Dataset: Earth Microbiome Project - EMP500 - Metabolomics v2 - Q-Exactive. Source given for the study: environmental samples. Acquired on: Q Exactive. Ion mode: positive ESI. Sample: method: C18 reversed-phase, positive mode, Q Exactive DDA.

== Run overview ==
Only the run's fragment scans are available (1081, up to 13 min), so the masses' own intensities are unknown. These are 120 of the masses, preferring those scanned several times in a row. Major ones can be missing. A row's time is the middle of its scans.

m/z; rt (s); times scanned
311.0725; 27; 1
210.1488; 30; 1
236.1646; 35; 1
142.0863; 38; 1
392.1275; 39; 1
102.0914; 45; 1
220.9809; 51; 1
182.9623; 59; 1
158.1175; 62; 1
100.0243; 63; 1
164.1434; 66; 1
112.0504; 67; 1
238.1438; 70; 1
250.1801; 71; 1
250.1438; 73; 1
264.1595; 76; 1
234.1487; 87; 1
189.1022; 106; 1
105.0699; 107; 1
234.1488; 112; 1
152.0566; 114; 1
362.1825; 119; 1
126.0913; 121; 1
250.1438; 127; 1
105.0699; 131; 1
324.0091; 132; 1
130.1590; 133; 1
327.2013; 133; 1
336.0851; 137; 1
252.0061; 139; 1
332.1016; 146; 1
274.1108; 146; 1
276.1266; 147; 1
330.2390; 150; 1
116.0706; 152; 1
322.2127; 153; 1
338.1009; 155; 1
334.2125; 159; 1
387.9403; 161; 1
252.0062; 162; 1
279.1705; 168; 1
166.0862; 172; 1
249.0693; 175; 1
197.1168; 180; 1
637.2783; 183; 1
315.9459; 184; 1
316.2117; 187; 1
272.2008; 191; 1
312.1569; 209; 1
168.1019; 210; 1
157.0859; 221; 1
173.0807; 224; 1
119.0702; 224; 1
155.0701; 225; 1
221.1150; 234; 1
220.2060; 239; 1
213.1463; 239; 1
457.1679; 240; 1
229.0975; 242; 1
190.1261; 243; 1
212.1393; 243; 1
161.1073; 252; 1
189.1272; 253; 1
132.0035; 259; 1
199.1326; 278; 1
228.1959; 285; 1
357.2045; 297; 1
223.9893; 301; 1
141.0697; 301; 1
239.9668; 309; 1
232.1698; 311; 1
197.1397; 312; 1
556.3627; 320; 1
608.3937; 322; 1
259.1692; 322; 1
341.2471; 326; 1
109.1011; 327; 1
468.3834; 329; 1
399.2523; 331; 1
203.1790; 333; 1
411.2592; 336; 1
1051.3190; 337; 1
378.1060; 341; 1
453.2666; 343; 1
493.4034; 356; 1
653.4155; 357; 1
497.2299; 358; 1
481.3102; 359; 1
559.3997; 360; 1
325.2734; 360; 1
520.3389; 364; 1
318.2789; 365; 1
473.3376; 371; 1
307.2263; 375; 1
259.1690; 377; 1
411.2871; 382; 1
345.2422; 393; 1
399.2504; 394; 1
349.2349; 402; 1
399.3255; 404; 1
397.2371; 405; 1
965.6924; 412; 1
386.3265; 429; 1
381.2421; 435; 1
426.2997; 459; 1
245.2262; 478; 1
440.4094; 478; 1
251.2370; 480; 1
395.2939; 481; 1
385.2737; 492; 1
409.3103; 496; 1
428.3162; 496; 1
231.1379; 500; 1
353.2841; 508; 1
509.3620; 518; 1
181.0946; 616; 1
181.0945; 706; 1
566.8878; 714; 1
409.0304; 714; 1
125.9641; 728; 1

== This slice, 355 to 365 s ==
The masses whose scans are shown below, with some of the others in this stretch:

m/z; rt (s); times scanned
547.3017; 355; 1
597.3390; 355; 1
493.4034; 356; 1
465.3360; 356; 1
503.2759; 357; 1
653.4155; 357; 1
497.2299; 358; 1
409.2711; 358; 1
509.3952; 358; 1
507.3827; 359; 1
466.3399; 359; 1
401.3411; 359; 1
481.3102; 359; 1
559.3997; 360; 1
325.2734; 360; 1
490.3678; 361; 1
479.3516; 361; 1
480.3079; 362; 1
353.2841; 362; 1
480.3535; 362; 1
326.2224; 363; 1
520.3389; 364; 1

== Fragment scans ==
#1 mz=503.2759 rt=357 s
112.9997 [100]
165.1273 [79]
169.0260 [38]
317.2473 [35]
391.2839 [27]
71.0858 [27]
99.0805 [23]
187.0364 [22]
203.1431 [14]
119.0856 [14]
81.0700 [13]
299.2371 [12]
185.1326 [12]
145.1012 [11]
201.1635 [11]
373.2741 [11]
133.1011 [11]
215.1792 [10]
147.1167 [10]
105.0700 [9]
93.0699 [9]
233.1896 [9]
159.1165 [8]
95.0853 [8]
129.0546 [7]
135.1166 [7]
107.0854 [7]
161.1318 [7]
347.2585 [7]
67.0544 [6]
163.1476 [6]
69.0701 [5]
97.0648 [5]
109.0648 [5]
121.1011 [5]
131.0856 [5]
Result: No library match. Formula candidates: C25H44O8P+ 0.62; C30H40NaO5+ 0.09. Top candidate: [M+H]+ of C25H43O8P. Assuming C25H44O8P+: assigned product ions: 391.2839 C24H39O4+, 373.2741 C24H37O3+, 347.2585 C22H35O3+, 317.2473 C21H33O2+, 299.2371 C21H31O+, 233.1896 C16H25O+, 215.1792 C16H23+, 203.1431 C14H19O+, 201.1635 C15H21+, 187.0364 C4H12O6P+, 185.1326 C14H17+, 169.0260 C4H10O5P+, 165.1273 C11H17O+, 163.1476 C12H19+, 161.1318 C12H17+, 159.1165 C12H15+, 147.1167 C11H15+, 145.1012 C11H13+, 135.1166 C10H15+, 133.1011 C10H13+, 131.0856 C10H11+, 129.0546 C6H9O3+, 121.1011 C9H13+, 119.0856 C9H11+, 112.9997 CH6O4P+, 109.0648 C7H9O+, 107.0854 C8H11+, 105.0700 C8H9+, 99.0805 C6H11O+, 97.0648 C6H9O+, 95.0853 C7H11+, 93.0699 C7H9+, 81.0700 C6H9+, 71.0858 C5H11+, 69.0701 C5H9+, 67.0544 C5H7+.

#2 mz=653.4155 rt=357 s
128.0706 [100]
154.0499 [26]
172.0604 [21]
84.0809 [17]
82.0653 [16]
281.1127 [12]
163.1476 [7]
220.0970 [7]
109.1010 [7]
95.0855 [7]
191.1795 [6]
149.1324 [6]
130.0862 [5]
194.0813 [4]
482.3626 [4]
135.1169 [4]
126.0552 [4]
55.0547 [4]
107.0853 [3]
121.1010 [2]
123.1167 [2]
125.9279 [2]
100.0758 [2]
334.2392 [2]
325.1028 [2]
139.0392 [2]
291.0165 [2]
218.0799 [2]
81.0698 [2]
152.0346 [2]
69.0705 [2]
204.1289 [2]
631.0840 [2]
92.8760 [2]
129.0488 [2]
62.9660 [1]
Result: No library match. Formula candidates: C38H57N2O7+ 0.36. Fragments with one fitting formula: 172.0604 C7H10NO4+, 163.1476 C12H19+, 154.0499 C7H8NO3+, 149.1324 C11H17+, 130.0862 C6H12NO2+, 128.0706 C6H10NO2+, 109.1010 C8H13+, 95.0855 C7H11+, 84.0809 C5H10N+, 82.0653 C5H8N+. Possible markers: 84.0809 (lysine or pipecolate immonium).

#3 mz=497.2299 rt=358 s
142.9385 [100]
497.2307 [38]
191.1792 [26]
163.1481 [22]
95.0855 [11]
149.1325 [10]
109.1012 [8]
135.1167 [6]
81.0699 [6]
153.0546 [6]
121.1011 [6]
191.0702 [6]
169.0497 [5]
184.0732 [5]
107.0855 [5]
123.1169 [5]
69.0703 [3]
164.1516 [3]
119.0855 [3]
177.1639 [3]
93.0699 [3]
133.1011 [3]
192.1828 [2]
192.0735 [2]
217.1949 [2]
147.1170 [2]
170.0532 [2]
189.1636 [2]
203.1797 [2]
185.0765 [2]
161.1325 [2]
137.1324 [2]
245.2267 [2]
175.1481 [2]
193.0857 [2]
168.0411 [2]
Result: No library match. No formula scored well. Fragments with one fitting formula: 169.0497 C8H9O4+, 163.1481 C12H19+, 153.0546 C8H9O3+, 149.1325 C11H17+, 135.1167 C10H15+, 121.1011 C9H13+, 109.1012 C8H13+, 107.0855 C8H11+, 95.0855 C7H11+, 81.0699 C6H9+.

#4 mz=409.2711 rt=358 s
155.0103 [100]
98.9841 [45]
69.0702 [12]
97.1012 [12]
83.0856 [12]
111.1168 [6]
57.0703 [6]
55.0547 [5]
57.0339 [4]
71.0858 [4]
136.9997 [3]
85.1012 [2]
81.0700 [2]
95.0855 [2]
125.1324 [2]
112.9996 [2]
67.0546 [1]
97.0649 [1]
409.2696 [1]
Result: Likely formula C20H41O6P ([M+H]+, ion C20H42O6P+). (p = 0.86).
Fragment ions:
  m/z 55.0547 C4H7+
  m/z 57.0339 C3H5O+
  m/z 57.0703 C4H9+
  m/z 69.0702 C5H9+
  m/z 83.0856 C6H11+
  m/z 97.1012 C7H13+
  m/z 98.9841 H4O4P+
  m/z 111.1168 C8H15+
  m/z 155.0103 C3H8O5P+
  m/z 409.2696 C20H42O6P+ (precursor)

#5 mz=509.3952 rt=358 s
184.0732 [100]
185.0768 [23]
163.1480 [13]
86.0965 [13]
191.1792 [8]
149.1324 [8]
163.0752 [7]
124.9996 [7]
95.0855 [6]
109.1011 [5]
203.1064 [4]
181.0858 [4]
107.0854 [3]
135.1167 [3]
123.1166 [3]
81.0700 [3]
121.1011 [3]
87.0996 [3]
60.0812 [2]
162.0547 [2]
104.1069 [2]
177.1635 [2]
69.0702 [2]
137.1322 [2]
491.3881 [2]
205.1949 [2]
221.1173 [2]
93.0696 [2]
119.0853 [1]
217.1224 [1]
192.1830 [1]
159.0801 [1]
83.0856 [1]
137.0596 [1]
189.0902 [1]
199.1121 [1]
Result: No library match. No formula scored well. Fragments with one fitting formula: 163.1480 C12H19+, 149.1324 C11H17+, 109.1011 C8H13+, 95.0855 C7H11+, 86.0965 C5H12N+.

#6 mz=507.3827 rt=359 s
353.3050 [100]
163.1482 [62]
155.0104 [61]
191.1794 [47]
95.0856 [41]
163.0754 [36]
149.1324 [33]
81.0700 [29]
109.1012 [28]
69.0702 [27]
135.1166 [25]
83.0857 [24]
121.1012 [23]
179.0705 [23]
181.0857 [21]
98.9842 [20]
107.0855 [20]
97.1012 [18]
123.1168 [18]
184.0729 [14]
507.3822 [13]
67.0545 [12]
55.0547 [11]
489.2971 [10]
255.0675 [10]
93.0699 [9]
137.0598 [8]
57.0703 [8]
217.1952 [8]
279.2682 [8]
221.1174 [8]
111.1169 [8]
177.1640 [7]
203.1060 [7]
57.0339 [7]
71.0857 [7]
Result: Ion formula probably C34H51O3+. (p = 0.55).
Fragment ions:
  m/z 55.0547 C4H7+
  m/z 57.0339 C3H5O+
  m/z 57.0703 C4H9+
  m/z 67.0545 C5H7+
  m/z 69.0702 C5H9+
  m/z 71.0857 C5H11+
  m/z 81.0700 C6H9+
  m/z 83.0857 C6H11+
  m/z 93.0699 C7H9+
  m/z 95.0856 C7H11+
  m/z 97.1012 C7H13+
  m/z 107.0855 C8H11+
  m/z 109.1012 C8H13+
  m/z 111.1169 C8H15+
  m/z 121.1012 C9H13+
  m/z 123.1168 C9H15+
  m/z 135.1166 C10H15+
  m/z 137.0598 C8H9O2+
  m/z 149.1324 C11H17+
  m/z 163.0754 C10H11O2+
  m/z 163.1482 C12H19+
  m/z 177.1640 C13H21+
  m/z 179.0705 C10H11O3+
  m/z 181.0857 C10H13O3+
  m/z 191.1794 C14H23+
  m/z 203.1060 C13H15O2+
  m/z 217.1952 C16H25+
  m/z 221.1174 C13H17O3+
  m/z 279.2682 C19H35O+
  m/z 353.3050 C22H41O3+
  m/z 507.3822 C34H51O3+ (precursor)

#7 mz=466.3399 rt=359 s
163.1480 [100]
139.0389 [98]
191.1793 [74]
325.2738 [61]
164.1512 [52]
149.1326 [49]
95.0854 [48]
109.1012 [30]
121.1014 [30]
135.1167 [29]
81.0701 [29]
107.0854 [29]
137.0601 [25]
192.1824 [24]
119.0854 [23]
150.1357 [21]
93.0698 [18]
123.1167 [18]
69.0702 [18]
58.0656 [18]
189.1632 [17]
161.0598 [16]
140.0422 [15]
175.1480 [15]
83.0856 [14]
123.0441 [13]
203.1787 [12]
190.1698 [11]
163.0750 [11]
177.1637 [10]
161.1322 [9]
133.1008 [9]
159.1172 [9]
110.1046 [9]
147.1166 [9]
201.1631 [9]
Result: Ion formula probably C31H45O3+. The selected precursor is its M+1 isotope peak. (p = 0.85)

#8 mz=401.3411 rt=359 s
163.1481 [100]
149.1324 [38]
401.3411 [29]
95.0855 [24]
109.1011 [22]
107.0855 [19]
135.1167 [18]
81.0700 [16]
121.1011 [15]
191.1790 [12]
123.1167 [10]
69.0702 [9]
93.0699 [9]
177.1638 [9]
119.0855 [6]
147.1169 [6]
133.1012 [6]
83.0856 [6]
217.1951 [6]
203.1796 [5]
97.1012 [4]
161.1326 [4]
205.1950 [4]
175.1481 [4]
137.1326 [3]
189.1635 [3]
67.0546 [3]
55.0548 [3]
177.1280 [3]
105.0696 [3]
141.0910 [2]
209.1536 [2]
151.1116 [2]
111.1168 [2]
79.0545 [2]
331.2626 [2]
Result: The ion is C27H45O2+. (p = 1.00). Class: Steroids and steroid derivatives.
Fragment ions:
  m/z 69.0702 C5H9+
  m/z 81.0700 C6H9+
  m/z 83.0856 C6H11+
  m/z 93.0699 C7H9+
  m/z 95.0855 C7H11+
  m/z 97.1012 C7H13+
  m/z 107.0855 C8H11+
  m/z 109.1011 C8H13+
  m/z 119.0855 C9H11+
  m/z 121.1011 C9H13+
  m/z 123.1167 C9H15+
  m/z 133.1012 C10H13+
  m/z 135.1167 C10H15+
  m/z 147.1169 C11H15+
  m/z 149.1324 C11H17+
  m/z 163.1481 C12H19+
  m/z 177.1638 C13H21+
  m/z 191.1790 C14H23+
  m/z 203.1796 C15H23+
  m/z 217.1951 C16H25+
  m/z 401.3411 C27H45O2+ (precursor)
Structure candidates for C27H46O3 [M+H-H2O]+, most likely first:
  3beta-Hydroxy-5beta-cholestan-26-oic acid, CC(CCCC(C)C1CCC2C3CCC4CC(O)CCC4(C)C3CCC12C)C(=O)O: 0.26
  CC(CCCC(C)C1CCC2C3CCC4CCCC(O)C4(C)C3CCC12C)C(=O)O: 0.04
  CCC1CC2C3CCC(C(C)CC(C)C(=O)O)C3(C)CCC2C2(C)CCC(O)CC12: 0.03
  none of these: 0.67

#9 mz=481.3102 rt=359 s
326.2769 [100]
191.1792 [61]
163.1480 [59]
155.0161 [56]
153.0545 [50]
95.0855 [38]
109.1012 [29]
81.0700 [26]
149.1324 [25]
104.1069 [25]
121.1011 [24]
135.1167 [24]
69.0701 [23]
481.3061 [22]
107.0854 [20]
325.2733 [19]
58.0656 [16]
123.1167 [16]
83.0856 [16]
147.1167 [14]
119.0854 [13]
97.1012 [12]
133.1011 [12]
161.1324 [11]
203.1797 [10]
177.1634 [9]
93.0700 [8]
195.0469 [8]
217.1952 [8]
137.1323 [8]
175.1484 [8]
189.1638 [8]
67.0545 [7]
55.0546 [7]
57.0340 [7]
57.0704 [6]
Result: Ion formula probably C23H47NO7P+. The selected precursor is its M+1 isotope peak. (p = 0.79)

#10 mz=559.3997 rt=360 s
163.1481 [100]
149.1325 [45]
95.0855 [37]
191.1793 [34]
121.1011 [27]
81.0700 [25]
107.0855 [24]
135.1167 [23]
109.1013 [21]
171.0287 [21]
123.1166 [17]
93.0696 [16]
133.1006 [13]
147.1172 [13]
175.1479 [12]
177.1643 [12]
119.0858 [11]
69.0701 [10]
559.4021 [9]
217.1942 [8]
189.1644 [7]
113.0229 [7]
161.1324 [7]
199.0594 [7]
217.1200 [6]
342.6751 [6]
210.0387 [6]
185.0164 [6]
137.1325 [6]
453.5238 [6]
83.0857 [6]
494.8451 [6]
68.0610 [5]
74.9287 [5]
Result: Ion formula probably C34H55O6+. (p = 0.85).
Fragment ions:
  m/z 69.0701 C5H9+
  m/z 81.0700 C6H9+
  m/z 83.0857 C6H11+
  m/z 93.0696 C7H9+
  m/z 95.0855 C7H11+
  m/z 107.0855 C8H11+
  m/z 109.1013 C8H13+
  m/z 113.0229 C5H5O3+
  m/z 119.0858 C9H11+
  m/z 121.1011 C9H13+
  m/z 123.1166 C9H15+
  m/z 133.1006 C10H13+
  m/z 135.1167 C10H15+
  m/z 137.1325 C10H17+
  m/z 147.1172 C11H15+
  m/z 149.1325 C11H17+
  m/z 161.1324 C12H17+
  m/z 163.1481 C12H19+
  m/z 171.0287 C7H7O5+
  m/z 175.1479 C13H19+
  m/z 177.1643 C13H21+
  m/z 189.1644 C14H21+
  m/z 191.1793 C14H23+
  m/z 199.0594 C9H11O5+
  m/z 217.1942 C16H25+
  m/z 559.4021 C34H55O6+ (precursor)

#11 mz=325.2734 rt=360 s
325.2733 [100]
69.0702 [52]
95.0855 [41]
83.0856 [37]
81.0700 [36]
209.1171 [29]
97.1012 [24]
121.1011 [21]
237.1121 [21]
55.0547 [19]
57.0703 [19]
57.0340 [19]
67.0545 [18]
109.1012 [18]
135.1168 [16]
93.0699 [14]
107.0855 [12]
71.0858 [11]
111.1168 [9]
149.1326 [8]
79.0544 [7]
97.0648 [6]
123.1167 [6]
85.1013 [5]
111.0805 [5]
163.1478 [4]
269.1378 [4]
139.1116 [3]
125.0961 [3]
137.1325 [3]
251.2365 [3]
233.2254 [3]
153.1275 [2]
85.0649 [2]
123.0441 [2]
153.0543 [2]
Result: Likely formula C20H38O4 ([M+H-H2O]+, ion C20H37O3+). (p = 0.90).
Fragment ions:
  m/z 55.0547 C4H7+
  m/z 57.0340 C3H5O+
  m/z 57.0703 C4H9+
  m/z 67.0545 C5H7+
  m/z 69.0702 C5H9+
  m/z 71.0858 C5H11+
  m/z 79.0544 C6H7+
  m/z 81.0700 C6H9+
  m/z 83.0856 C6H11+
  m/z 85.0649 C5H9O+
  m/z 85.1013 C6H13+
  m/z 93.0699 C7H9+
  m/z 95.0855 C7H11+
  m/z 97.0648 C6H9O+
  m/z 97.1012 C7H13+
  m/z 107.0855 C8H11+
  m/z 109.1012 C8H13+
  m/z 111.0805 C7H11O+
  m/z 111.1168 C8H15+
  m/z 121.1011 C9H13+
  m/z 123.0441 C7H7O2+
  m/z 123.1167 C9H15+
  m/z 125.0961 C8H13O+
  m/z 135.1168 C10H15+
  m/z 137.1325 C10H17+
  m/z 139.1116 C9H15O+
  m/z 149.1326 C11H17+
  m/z 153.1275 C10H17O+
  m/z 163.1478 C12H19+
  m/z 233.2254 C17H29+ (C3H8O3 lost)
  m/z 251.2365 C17H31O+ (C3H6O2 lost)
  m/z 325.2733 C20H37O3+ (precursor)

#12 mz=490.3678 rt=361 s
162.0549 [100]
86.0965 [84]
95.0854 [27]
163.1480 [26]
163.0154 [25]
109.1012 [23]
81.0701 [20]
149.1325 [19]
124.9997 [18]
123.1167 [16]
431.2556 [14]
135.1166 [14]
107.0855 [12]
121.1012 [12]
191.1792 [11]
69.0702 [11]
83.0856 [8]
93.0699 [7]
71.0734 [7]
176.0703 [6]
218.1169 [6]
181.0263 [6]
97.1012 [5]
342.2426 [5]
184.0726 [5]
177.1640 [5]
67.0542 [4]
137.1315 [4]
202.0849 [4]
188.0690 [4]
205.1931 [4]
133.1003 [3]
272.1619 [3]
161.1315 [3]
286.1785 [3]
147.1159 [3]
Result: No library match. Formula candidates: C33H48NO2+ 0.66. Assuming C33H48NO2+: fragment formulas: 342.2426 C22H32NO2+, 218.1169 C13H16NO2+, 191.1792 C14H23+, 177.1640 C13H21+, 176.0703 C10H10NO2+, 163.1480 C12H19+, 162.0549 C9H8NO2+, 149.1325 C11H17+, 137.1315 C10H17+, 135.1166 C10H15+, 123.1167 C9H15+, 121.1012 C9H13+, 109.1012 C8H13+, 107.0855 C8H11+, 97.1012 C7H13+, 95.0854 C7H11+, 93.0699 C7H9+, 86.0965 C5H12N+, 83.0856 C6H11+, 81.0701 C6H9+, 69.0702 C5H9+, 67.0542 C5H7+.

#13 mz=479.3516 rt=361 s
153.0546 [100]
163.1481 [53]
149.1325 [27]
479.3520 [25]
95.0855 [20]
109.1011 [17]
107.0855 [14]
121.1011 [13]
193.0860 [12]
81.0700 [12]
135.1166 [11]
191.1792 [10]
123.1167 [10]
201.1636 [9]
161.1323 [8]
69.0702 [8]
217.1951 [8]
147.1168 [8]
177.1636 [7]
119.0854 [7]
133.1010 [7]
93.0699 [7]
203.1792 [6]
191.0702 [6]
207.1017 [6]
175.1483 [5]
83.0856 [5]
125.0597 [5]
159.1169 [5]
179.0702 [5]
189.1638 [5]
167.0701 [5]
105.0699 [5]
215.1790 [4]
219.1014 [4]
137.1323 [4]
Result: The ion is C32H47O3+. (p = 0.99).
Fragment ions:
  m/z 69.0702 C5H9+
  m/z 81.0700 C6H9+
  m/z 83.0856 C6H11+
  m/z 93.0699 C7H9+
  m/z 95.0855 C7H11+
  m/z 105.0699 C8H9+
  m/z 107.0855 C8H11+
  m/z 109.1011 C8H13+
  m/z 119.0854 C9H11+
  m/z 121.1011 C9H13+
  m/z 123.1167 C9H15+
  m/z 125.0597 C7H9O2+
  m/z 133.1010 C10H13+
  m/z 135.1166 C10H15+
  m/z 147.1168 C11H15+
  m/z 149.1325 C11H17+
  m/z 153.0546 C8H9O3+
  m/z 159.1169 C12H15+
  m/z 161.1323 C12H17+
  m/z 163.1481 C12H19+
  m/z 167.0701 C9H11O3+
  m/z 175.1483 C13H19+
  m/z 177.1636 C13H21+
  m/z 179.0702 C10H11O3+
  m/z 189.1638 C14H21+
  m/z 191.0702 C11H11O3+
  m/z 191.1792 C14H23+
  m/z 193.0860 C11H13O3+
  m/z 201.1636 C15H21+
  m/z 203.1792 C15H23+
  m/z 207.1017 C12H15O3+
  m/z 215.1790 C16H23+
  m/z 217.1951 C16H25+
  m/z 219.1014 C13H15O3+
  m/z 479.3520 C32H47O3+ (precursor)

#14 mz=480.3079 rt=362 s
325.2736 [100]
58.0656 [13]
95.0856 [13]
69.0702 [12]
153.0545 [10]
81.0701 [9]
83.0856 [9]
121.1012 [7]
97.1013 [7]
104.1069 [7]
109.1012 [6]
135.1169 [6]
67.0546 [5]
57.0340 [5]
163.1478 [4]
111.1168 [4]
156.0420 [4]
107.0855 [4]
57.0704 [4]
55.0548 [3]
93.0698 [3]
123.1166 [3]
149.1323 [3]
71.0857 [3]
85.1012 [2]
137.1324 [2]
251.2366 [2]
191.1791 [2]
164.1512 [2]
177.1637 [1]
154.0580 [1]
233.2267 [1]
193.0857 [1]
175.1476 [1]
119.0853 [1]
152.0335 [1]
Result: Likely formula C23H46NO7P ([M+H]+, ion C23H47NO7P+). (p = 0.98).
Fragment ions:
  m/z 57.0340 C3H5O+
  m/z 58.0656 C3H8N+
  m/z 67.0546 C5H7+
  m/z 69.0702 C5H9+
  m/z 81.0701 C6H9+
  m/z 83.0856 C6H11+
  m/z 95.0856 C7H11+
  m/z 97.1013 C7H13+
  m/z 104.1069 C5H14NO+
  m/z 109.1012 C8H13+
  m/z 111.1168 C8H15+
  m/z 121.1012 C9H13+
  m/z 135.1169 C10H15+
  m/z 153.0545 C8H9O3+
  m/z 163.1478 C12H19+
  m/z 325.2736 C20H37O3+
Structure candidates for C23H46NO7P [M+H]+, most likely first:
  CCCCCCCC=CCCCCCCCC(=O)OCC(O)COP(=O)(O)OCCNC (in silico): 0.11
  CCCCCCC1CC1CCCCCCCC(=O)OCC(O)COP(=O)(O)OCCNC (in silico): 0.03
  none of these: 0.86

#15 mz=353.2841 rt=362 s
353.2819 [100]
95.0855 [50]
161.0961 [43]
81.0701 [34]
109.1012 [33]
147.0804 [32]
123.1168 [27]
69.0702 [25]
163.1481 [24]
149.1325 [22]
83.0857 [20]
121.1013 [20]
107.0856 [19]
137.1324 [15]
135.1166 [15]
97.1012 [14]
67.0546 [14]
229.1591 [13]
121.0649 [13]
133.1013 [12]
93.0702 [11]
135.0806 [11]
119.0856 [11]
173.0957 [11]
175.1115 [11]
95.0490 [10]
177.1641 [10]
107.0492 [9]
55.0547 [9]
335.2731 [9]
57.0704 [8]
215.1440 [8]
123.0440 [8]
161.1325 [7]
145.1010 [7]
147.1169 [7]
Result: The ion is C25H37O+. (p = 0.92).
Fragment ions:
  m/z 55.0547 C4H7+
  m/z 57.0704 C4H9+
  m/z 67.0546 C5H7+
  m/z 69.0702 C5H9+
  m/z 81.0701 C6H9+
  m/z 83.0857 C6H11+
  m/z 93.0702 C7H9+
  m/z 95.0490 C6H7O+
  m/z 95.0855 C7H11+
  m/z 97.1012 C7H13+
  m/z 107.0492 C7H7O+
  m/z 107.0856 C8H11+
  m/z 109.1012 C8H13+
  m/z 119.0856 C9H11+
  m/z 121.0649 C8H9O+
  m/z 121.1013 C9H13+
  m/z 123.1168 C9H15+
  m/z 133.1013 C10H13+
  m/z 135.0806 C9H11O+
  m/z 135.1166 C10H15+
  m/z 137.1324 C10H17+
  m/z 145.1010 C11H13+
  m/z 147.0804 C10H11O+
  m/z 147.1169 C11H15+
  m/z 149.1325 C11H17+
  m/z 161.0961 C11H13O+
  m/z 161.1325 C12H17+
  m/z 163.1481 C12H19+
  m/z 173.0957 C12H13O+
  m/z 175.1115 C12H15O+
  m/z 177.1641 C13H21+
  m/z 229.1591 C16H21O+
  m/z 335.2731 C25H35+ (H2O lost)
  m/z 353.2819 C25H37O+ (precursor)

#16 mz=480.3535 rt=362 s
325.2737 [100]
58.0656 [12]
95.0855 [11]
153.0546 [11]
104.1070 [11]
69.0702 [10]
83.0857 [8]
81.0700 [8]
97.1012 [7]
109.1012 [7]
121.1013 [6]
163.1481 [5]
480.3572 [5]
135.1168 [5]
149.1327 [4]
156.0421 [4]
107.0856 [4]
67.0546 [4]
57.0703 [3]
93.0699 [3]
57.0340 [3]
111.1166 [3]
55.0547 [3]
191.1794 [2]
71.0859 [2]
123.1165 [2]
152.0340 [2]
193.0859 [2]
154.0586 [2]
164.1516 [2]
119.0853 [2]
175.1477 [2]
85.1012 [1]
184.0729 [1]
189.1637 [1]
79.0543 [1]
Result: Ion formula probably C32H47O3+. The selected precursor is its M+1 isotope peak. (p = 0.64)

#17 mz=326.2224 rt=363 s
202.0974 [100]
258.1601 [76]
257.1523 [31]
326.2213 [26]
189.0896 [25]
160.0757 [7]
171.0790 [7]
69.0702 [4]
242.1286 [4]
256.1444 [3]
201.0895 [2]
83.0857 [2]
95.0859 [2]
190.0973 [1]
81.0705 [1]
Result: Likely formula C20H27N3O ([M+H]+, ion C20H28N3O+). (p = 0.82).
Fragment ions:
  m/z 69.0702 C5H9+
  m/z 160.0757 C10H10NO+
  m/z 189.0896 C10H11N3O+•
  m/z 202.0974 C11H12N3O+
  m/z 257.1523 C15H19N3O+•
  m/z 258.1601 C15H20N3O+ (C5H8 lost)
  m/z 326.2213 C20H28N3O+ (precursor)

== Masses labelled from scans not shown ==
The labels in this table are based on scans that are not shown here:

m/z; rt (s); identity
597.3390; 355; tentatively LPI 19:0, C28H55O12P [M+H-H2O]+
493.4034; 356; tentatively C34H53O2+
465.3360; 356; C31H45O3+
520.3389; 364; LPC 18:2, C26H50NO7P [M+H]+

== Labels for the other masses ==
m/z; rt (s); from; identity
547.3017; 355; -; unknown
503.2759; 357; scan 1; unknown
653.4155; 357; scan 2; unknown
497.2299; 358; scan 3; unknown
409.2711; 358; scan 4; probably C20H41O6P [M+H]+
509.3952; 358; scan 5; unknown
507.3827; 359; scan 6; tentatively C34H51O3+
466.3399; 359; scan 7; perhaps an isotope peak of C31H45O3+
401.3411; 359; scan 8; C27H45O2+
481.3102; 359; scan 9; perhaps an isotope peak of C23H47NO7P+
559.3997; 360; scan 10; tentatively C34H55O6+
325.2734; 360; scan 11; probably C20H38O4 [M+H-H2O]+
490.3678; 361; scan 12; unknown
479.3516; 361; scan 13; C32H47O3+
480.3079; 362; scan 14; probably C23H46NO7P [M+H]+
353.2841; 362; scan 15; C25H37O+
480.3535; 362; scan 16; perhaps an isotope peak of C32H47O3+
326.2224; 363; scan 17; probably C20H27N3O [M+H]+